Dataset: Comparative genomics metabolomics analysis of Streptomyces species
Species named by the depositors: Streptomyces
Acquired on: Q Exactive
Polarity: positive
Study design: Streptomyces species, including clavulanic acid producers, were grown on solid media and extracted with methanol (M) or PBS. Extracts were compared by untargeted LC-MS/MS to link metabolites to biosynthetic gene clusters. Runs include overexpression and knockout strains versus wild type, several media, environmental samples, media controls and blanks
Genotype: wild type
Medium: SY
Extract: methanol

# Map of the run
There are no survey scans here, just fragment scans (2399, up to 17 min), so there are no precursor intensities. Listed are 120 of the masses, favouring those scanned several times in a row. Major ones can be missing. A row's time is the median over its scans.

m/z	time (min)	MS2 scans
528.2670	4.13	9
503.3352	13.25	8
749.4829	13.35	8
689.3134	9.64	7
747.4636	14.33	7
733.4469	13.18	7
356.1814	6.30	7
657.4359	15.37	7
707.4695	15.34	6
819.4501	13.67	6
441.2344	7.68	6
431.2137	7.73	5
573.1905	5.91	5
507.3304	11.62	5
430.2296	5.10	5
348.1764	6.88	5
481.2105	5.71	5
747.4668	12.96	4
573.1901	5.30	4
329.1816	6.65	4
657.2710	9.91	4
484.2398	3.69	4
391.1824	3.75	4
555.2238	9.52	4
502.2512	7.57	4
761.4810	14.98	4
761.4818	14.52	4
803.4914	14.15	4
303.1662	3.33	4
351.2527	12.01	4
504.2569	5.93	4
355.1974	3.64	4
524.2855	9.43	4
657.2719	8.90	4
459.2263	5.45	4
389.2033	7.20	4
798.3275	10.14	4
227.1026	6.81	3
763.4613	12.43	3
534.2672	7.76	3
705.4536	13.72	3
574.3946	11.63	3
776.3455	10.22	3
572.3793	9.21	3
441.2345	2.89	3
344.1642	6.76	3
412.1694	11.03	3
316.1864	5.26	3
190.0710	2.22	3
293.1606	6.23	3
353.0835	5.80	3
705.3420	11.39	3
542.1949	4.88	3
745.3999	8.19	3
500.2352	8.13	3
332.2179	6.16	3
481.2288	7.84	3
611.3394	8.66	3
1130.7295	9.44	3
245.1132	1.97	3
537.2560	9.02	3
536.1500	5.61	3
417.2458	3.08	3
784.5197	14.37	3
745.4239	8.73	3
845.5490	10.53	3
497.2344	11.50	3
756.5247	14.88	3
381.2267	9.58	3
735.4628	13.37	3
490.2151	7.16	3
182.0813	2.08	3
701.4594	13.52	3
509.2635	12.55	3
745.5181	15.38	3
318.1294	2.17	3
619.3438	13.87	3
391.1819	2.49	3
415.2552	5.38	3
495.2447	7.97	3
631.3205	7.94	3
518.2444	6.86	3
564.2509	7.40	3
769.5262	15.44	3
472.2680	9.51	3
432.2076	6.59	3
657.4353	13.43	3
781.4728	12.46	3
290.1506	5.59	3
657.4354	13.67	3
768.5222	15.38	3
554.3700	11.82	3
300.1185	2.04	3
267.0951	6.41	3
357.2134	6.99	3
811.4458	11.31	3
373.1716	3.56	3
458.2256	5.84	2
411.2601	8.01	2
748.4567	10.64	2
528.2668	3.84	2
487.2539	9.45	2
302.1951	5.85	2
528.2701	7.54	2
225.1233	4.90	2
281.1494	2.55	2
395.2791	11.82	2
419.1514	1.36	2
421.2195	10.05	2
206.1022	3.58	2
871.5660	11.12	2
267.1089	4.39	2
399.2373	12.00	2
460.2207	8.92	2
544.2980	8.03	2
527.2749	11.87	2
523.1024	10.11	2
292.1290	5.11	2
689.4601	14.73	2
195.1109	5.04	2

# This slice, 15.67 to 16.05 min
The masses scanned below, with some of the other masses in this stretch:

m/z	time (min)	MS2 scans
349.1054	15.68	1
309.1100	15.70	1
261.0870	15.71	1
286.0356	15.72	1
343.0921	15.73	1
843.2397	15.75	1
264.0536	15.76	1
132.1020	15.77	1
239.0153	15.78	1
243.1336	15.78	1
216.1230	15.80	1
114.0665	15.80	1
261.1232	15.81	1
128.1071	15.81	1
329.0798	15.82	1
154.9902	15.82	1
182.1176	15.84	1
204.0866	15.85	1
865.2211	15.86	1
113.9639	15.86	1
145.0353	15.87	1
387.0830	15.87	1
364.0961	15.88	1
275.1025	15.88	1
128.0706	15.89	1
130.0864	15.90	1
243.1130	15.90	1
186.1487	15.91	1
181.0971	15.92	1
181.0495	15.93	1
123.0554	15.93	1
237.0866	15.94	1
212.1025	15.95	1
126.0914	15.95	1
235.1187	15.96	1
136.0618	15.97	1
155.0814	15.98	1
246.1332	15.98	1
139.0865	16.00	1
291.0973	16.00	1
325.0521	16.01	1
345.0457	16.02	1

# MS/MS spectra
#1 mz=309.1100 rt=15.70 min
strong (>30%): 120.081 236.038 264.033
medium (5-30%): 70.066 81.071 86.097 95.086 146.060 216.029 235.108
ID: By mass alone: 120.081 C8H10N+. Possible markers: 120.081 (phenylalanine immonium). No confident formula. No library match.

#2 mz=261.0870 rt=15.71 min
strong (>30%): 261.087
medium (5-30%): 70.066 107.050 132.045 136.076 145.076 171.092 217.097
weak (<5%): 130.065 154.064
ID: C13H13N2O4+; most likely C13H12N2O4 as [M+H]+. No structure assigned.
Assigned peaks: 261.087: C13H13N2O4+ (precursor); 217.097: C12H13N2O2+ (CO2 lost); 171.092: C11H11N2+ (C2H2O4 lost); 145.076: C9H9N2+; 136.076: C8H10NO+; 132.045: C8H6NO+; 130.065: C9H8N+; 107.050: C7H7O+; 70.066: C4H8N+

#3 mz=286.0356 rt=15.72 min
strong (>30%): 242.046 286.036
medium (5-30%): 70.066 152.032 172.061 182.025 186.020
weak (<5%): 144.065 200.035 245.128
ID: C9H13NNaO6S+; most likely C9H13NO6S as [M+Na]+. No structure assigned. This ion alone may not settle the call.
Assigned peaks: 286.036: C9H13NNaO6S+ (precursor); 242.046: C8H13NNaO4S+ (CO2 lost); 200.035: C6H11NNaO3S+ (C3H2O3 lost); 186.020: C5H9NNaO3S+; 182.025: C6H9NNaO2S+; 172.061: C7H10NO4+; 152.032: C5H7NNaO3+; 144.065: C6H10NO3+; 70.066: C4H8N+

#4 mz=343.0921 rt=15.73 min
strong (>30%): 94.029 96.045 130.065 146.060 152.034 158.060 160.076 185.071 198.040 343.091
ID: C17H15N2O6+; most likely C17H14N2O6 as [M+H]+. No structure assigned.
Assigned peaks: 343.091: C17H15N2O6+ (precursor); 198.040: C8H8NO5+; 185.071: C11H9N2O+; 160.076: C10H10NO+; 158.060: C10H8NO+; 152.034: C7H6NO3+; 146.060: C9H8NO+; 130.065: C9H8N+; 96.045: C5H6NO+; 94.029: C5H4NO+

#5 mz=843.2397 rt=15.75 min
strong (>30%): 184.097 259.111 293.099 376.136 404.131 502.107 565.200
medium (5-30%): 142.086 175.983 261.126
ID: By mass alone: 142.086 C7H12NO2+. No confident formula. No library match.

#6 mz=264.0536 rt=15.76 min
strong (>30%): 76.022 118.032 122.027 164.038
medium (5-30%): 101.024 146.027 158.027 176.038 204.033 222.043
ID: Elutes with scan 3, and together they fit one molecule, C9H13NO6S, as [M+Na]+ there and [M+H]+ here. So this ion is probably C9H14NO6S+.
Assigned peaks: 222.043: C7H12NO5S+ (C2H2O lost); 204.033: C7H10NO4S+ (C2H4O2 lost); 176.038: C6H10NO3S+ (C3H4O3 lost); 164.038: C5H10NO3S+; 158.027: C6H8NO2S+; 146.027: C5H8NO2S+; 122.027: C3H8NO2S+; 118.032: C4H8NOS+; 101.024: C4H5O3+; 76.022: C2H6NS+

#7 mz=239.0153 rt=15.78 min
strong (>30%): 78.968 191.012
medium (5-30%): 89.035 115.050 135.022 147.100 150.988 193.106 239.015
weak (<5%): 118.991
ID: Mass differences fit CH4S to 191.012. No confident formula. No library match.

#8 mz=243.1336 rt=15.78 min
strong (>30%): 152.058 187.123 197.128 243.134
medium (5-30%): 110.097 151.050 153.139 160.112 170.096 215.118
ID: Tentative composition C11H19N2O4+.
Assigned peaks: 243.134: C11H19N2O4+ (precursor); 197.128: C10H17N2O2+ (CH2O2 lost); 153.139: C9H17N2+ (C2H2O4 lost); 152.058: C7H8N2O2+•; 110.097: C7H12N+
Possible structures for C11H18N2O4 [M+H]+ (probability): Pyroglutamylleucine, CC(C)CC(NC(=O)C1CCC(=O)N1)C(=O)O: 14%; something else: 86%

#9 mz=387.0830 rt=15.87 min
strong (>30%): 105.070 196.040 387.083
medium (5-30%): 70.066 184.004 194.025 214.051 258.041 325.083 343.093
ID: Mass differences fit CO2 to 343.093. By mass alone: 105.070 C8H9+. No confident formula. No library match.

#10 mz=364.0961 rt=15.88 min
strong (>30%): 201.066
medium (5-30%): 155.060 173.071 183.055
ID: C16H18N3O5S+; most likely C16H17N3O5S as [M+H]+. No structure assigned.
Assigned peaks: 201.066: C11H9N2O2+; 183.055: C11H7N2O+; 173.071: C10H9N2O+; 155.060: C10H7N2+

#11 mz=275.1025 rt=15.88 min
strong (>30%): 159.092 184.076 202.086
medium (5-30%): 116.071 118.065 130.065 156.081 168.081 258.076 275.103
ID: Level 4: C14H14N2O4 | [M+H]+.
Assigned peaks: 275.103: C14H15N2O4+ (precursor); 258.076: C14H12NO4+ (NH3 lost); 202.086: C12H12NO2+ (C2H3NO2 lost); 184.076: C12H10NO+ (C2H5NO3 lost); 168.081: C12H10N+; 159.092: C10H11N2+; 156.081: C11H10N+; 130.065: C9H8N+; 118.065: C8H8N+; 116.071: C5H10NO2+

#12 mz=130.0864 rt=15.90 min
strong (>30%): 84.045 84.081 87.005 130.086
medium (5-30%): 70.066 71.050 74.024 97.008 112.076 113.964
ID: C6H12NO2+; most likely C6H11NO2 as [M+H]+. No structure assigned.
Assigned peaks: 130.086: C6H12NO2+ (precursor); 112.076: C6H10NO+ (H2O lost); 84.081: C5H10N+ (CH2O2 lost); 84.045: C4H6NO+ (C2H6O lost); 74.024: C2H4NO2+ (C4H8 lost); 71.050: C4H7O+ (C2H5NO lost); 70.066: C4H8N+ (C2H4O2 lost)
Possible structures for C6H11NO2 [M+H]+ (probability): cycloleucine, NC1(C(=O)O)CCCC1: 4%; Pipecolic acid, O=C(O)C1CCCCN1: 4%; 2-iminohexanoic acid, CCCCC(=N)C(=O)O: 4%; something else: 88%

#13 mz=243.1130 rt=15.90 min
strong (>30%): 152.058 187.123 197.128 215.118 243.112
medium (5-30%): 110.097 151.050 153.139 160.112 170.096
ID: Ion formula C14H15N2O2+; adduct and structure open.
Assigned peaks: 243.112: C14H15N2O2+ (precursor); 215.118: C13H15N2O+ (CO lost); 187.123: C12H15N2+ (C2O2 lost); 170.096: C12H12N+ (C2H3NO2 lost); 160.112: C11H14N+ (C3HNO2 lost); 152.058: C7H8N2O2+•; 151.050: C7H7N2O2+ (C7H8 lost)
Possible structures for C14H14N2O2 [M+H]+ (probability): cyclo(6,7-en-Pro-Phe), O=C1NC(Cc2ccccc2)C(=O)N2CCC=C12: 40%; something else: 60%

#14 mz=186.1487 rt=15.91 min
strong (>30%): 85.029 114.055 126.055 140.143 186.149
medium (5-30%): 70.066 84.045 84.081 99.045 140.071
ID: C10H20NO2+; most likely C10H19NO2 as [M+H]+. No structure assigned.
Assigned peaks: 186.149: C10H20NO2+ (precursor); 140.143: C9H18N+ (CH2O2 lost); 114.055: C5H8NO2+ (C5H12 lost); 99.045: C5H7O2+ (C5H13N lost); 85.029: C4H5O2+; 84.081: C5H10N+; 84.045: C4H6NO+; 70.066: C4H8N+

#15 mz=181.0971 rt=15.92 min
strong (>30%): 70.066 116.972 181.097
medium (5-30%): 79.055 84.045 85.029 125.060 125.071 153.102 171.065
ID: Tentative composition C9H13N2O2+.
Assigned peaks: 181.097: C9H13N2O2+ (precursor); 153.102: C8H13N2O+ (CO lost); 125.071: C6H9N2O+ (C3H4O lost); 125.060: C7H9O2+ (C2H4N2 lost); 85.029: C4H5O2+ (C5H8N2 lost); 84.045: C4H6NO+ (C5H7NO lost); 79.055: C6H7+; 70.066: C4H8N+

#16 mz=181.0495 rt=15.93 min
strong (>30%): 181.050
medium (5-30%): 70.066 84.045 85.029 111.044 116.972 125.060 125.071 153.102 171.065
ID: By mass alone: 125.060 C7H9O2+, 111.044 C6H7O2+, 85.029 C4H5O2+. No confident formula. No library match.

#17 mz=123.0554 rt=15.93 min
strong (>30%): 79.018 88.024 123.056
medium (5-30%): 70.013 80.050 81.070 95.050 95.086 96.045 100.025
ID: [M+H]+ of C6H6N2O; best candidate, uncertain: Nicotinamide, NC(=O)c1cccnc1. Class: Pyridines and derivatives.
Assigned peaks: 123.056: C6H7N2O+ (precursor); 96.045: C5H6NO+ (HCN lost); 80.050: C5H6N+ (HNCO lost); 79.018: C5H3O+ (CH4N2 lost)
Possible structures for C6H6N2O [M+H]+ (probability): Nicotinamide, NC(=O)c1cccnc1: 51%; something else: 49%

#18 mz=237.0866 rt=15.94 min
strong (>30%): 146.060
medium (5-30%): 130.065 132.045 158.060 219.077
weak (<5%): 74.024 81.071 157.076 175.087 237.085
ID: Ion formula C11H13N2O4+; adduct and structure open.
Assigned peaks: 237.085: C11H13N2O4+ (precursor); 219.077: C11H11N2O3+ (H2O lost); 175.087: C10H11N2O+ (CH2O3 lost); 158.060: C10H8NO+ (CH5NO3 lost); 157.076: C10H9N2+ (CH4O4 lost); 146.060: C9H8NO+ (C2H5NO3 lost); 132.045: C8H6NO+; 130.065: C9H8N+; 74.024: C2H4NO2+
Possible structures for C11H12N2O4 [M+H]+ (probability): 3-(3-hydroxy-2-oxo-2,3-dihydro-1H-indol-3-yl)-alanine, NC(CC1(O)C(=O)Nc2ccccc21)C(=O)O: 33%; O=C(O)C(Cc1c[nH]c2ccc(O)cc12)NO: 6%; Formylkynurenine, NC(CC(=O)c1ccccc1NC=O)C(=O)O: 4%; something else: 57%

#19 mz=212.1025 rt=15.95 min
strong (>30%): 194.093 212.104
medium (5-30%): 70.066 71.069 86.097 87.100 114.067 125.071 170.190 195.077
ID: Tentative composition C9H14N3O3+.
Assigned peaks: 212.104: C9H14N3O3+ (precursor); 195.077: C9H11N2O3+ (NH3 lost); 194.093: C9H12N3O2+ (H2O lost); 125.071: C6H9N2O+ (C3H5NO2 lost); 114.067: C4H8N3O+ (C5H6O2 lost); 86.097: C5H12N+; 70.066: C4H8N+

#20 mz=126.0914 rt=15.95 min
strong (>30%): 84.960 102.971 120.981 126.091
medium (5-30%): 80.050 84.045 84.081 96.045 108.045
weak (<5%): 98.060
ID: Ion formula C7H12NO+; adduct and structure open. This scan alone may not settle the call. Some main peaks are unassigned, so the spectrum may be mixed.

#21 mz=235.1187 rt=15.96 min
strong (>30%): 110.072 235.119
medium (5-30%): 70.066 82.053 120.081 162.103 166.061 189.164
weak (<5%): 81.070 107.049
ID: Likely Cyclo(his-pro), O=C1C(Cc2cnc[nH]2)N=C(O)C2CCCN12 (C11H14N4O2, [M+H]+).
Assigned peaks: 235.119: C11H15N4O2+ (precursor); 166.061: C7H8N3O2+ (C4H7N lost); 162.103: C9H12N3+ (C2H3NO2 lost); 120.081: C8H10N+; 110.072: C5H8N3+ histidine immonium; 107.049: C7H7O+; 81.070: C6H9+; 70.066: C4H8N+ pyrrolinium (proline/pyrrolidine immonium)
Possible structures for C11H14N4O2 [M+H]+ (probability): Cyclo(his-pro), O=C1C(Cc2cnc[nH]2)N=C(O)C2CCCN12: 75%; something else: 25%

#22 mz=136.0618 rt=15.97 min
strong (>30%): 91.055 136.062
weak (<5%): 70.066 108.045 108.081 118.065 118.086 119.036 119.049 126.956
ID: Tentative composition C5H6N5+.

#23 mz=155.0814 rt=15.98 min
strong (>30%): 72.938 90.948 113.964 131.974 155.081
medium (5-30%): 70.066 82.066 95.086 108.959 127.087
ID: Ion formula C7H11N2O2+; adduct and structure open. Some main peaks are unassigned, so the spectrum may be mixed.

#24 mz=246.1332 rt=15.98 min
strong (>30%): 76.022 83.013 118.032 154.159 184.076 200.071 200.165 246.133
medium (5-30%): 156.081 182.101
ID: By mass alone: 83.013 C4H3O2+. No confident formula. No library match.

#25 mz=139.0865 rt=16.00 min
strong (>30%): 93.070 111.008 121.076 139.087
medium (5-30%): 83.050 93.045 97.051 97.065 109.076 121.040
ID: C7H11N2O+; most likely C7H10N2O as [M+H]+. No structure assigned.
Assigned peaks: 139.087: C7H11N2O+ (precursor); 121.076: C7H9N2+ (H2O lost); 109.076: C6H9N2+ (CH2O lost); 97.065: C6H9O+ (CH2N2 lost); 93.045: C5H5N2+ (C2H6O lost); 83.050: C5H7O+ (C2H4N2 lost)

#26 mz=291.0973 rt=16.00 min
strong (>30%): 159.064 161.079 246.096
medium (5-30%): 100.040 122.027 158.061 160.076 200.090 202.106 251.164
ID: Ion formula C14H15N2O5+; adduct and structure open. This scan alone may not settle the call.

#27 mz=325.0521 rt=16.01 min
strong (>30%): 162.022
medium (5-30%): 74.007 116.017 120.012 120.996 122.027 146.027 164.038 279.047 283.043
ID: Neutral formula C10H16N2O6S2 ([M+H]+); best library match N,N'-Diacetyl-L-cystine, SMILES CC(=O)NC(CSSCC(NC(C)=O)C(=O)O)C(=O)O.
Assigned peaks: 283.043: C8H15N2O5S2+ (C2H2O lost); 279.047: C9H15N2O4S2+ (CH2O2 lost); 164.038: C5H10NO3S+; 162.022: C5H8NO3S+; 146.027: C5H8NO2S+; 122.027: C3H8NO2S+; 120.996: C3H5O3S+; 120.012: C3H6NO2S+; 116.017: C4H6NOS+; 74.007: C2H4NS+

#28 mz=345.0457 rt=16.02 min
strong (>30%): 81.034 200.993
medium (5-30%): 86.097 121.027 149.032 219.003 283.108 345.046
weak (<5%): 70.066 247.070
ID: C10H15N2O8P, [M+Na]+: Thymidine 5'-monophosphate or an isomer (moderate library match). Cc1cn(C2CC(O)C(COP(=O)(O)O)O2)c(=O)[nH]c1=O.
Assigned peaks: 345.046: C10H15N2NaO8P+ (precursor); 247.070: C10H12N2NaO4+ (H3PO4 lost); 219.003: C5H9NaO6P+; 200.993: C5H7NaO5P+; 149.032: C5H6N2NaO2+; 121.027: C5H6NaO2+; 81.034: C5H5O+

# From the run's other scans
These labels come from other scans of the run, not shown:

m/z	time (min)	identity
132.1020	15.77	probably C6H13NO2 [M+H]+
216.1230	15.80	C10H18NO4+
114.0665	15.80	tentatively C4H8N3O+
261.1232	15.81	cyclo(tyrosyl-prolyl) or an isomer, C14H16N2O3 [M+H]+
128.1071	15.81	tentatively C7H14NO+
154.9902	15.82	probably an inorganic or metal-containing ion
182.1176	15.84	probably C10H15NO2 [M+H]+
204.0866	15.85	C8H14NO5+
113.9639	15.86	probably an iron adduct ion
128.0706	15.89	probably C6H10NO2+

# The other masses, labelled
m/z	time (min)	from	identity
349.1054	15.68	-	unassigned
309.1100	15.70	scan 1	unassigned
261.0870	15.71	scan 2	probably C13H12N2O4 [M+H]+
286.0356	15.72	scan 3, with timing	probably [M+Na]+ of the molecule that gives 264.0536 (C9H13NO6S)
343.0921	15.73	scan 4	probably C17H14N2O6 [M+H]+
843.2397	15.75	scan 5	unassigned
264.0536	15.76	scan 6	probably C9H13NO6S [M+H]+
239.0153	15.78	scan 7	unassigned
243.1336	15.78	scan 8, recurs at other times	tentatively C11H19N2O4+ (perhaps background, or a peak's tail)
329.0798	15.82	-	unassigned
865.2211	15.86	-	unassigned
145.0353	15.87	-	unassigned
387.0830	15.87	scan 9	unassigned
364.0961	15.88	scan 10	probably C16H17N3O5S [M+H]+
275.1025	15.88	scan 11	probably C14H14N2O4 [M+H]+
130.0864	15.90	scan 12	probably C6H11NO2 [M+H]+
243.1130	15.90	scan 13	C14H15N2O2+
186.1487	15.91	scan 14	probably C10H19NO2 [M+H]+
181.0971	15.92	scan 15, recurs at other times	tentatively C9H13N2O2+ (perhaps background, or a peak's tail)
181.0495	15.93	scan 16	unassigned
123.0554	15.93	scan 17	tentatively Nicotinamide, C6H6N2O [M+H]+
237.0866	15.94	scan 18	C11H13N2O4+
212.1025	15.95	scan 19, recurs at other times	tentatively C9H14N3O3+ (perhaps background, or a peak's tail)
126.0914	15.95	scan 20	probably C7H12NO+ (the spectrum may be mixed)
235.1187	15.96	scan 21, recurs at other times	likely Cyclo(his-pro), C11H14N4O2 [M+H]+ (perhaps background, or a peak's tail)
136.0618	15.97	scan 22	tentatively C5H6N5+
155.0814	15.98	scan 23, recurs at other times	probably C7H11N2O2+ (the spectrum may be mixed) (perhaps background, or a peak's tail)
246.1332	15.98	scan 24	unassigned
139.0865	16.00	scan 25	probably C7H10N2O [M+H]+
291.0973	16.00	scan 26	probably C14H15N2O5+
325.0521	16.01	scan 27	putatively N,N'-Diacetyl-L-cystine, C10H16N2O6S2 [M+H]+
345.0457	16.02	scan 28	tentatively Thymidine 5'-monophosphate or an isomer, C10H15N2O8P [M+Na]+

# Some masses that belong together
- At 15.76 min, 2 masses probably come from one molecule, C9H13NO6S: 264.0536 [M+H]+ and 286.0356 [M+Na]+.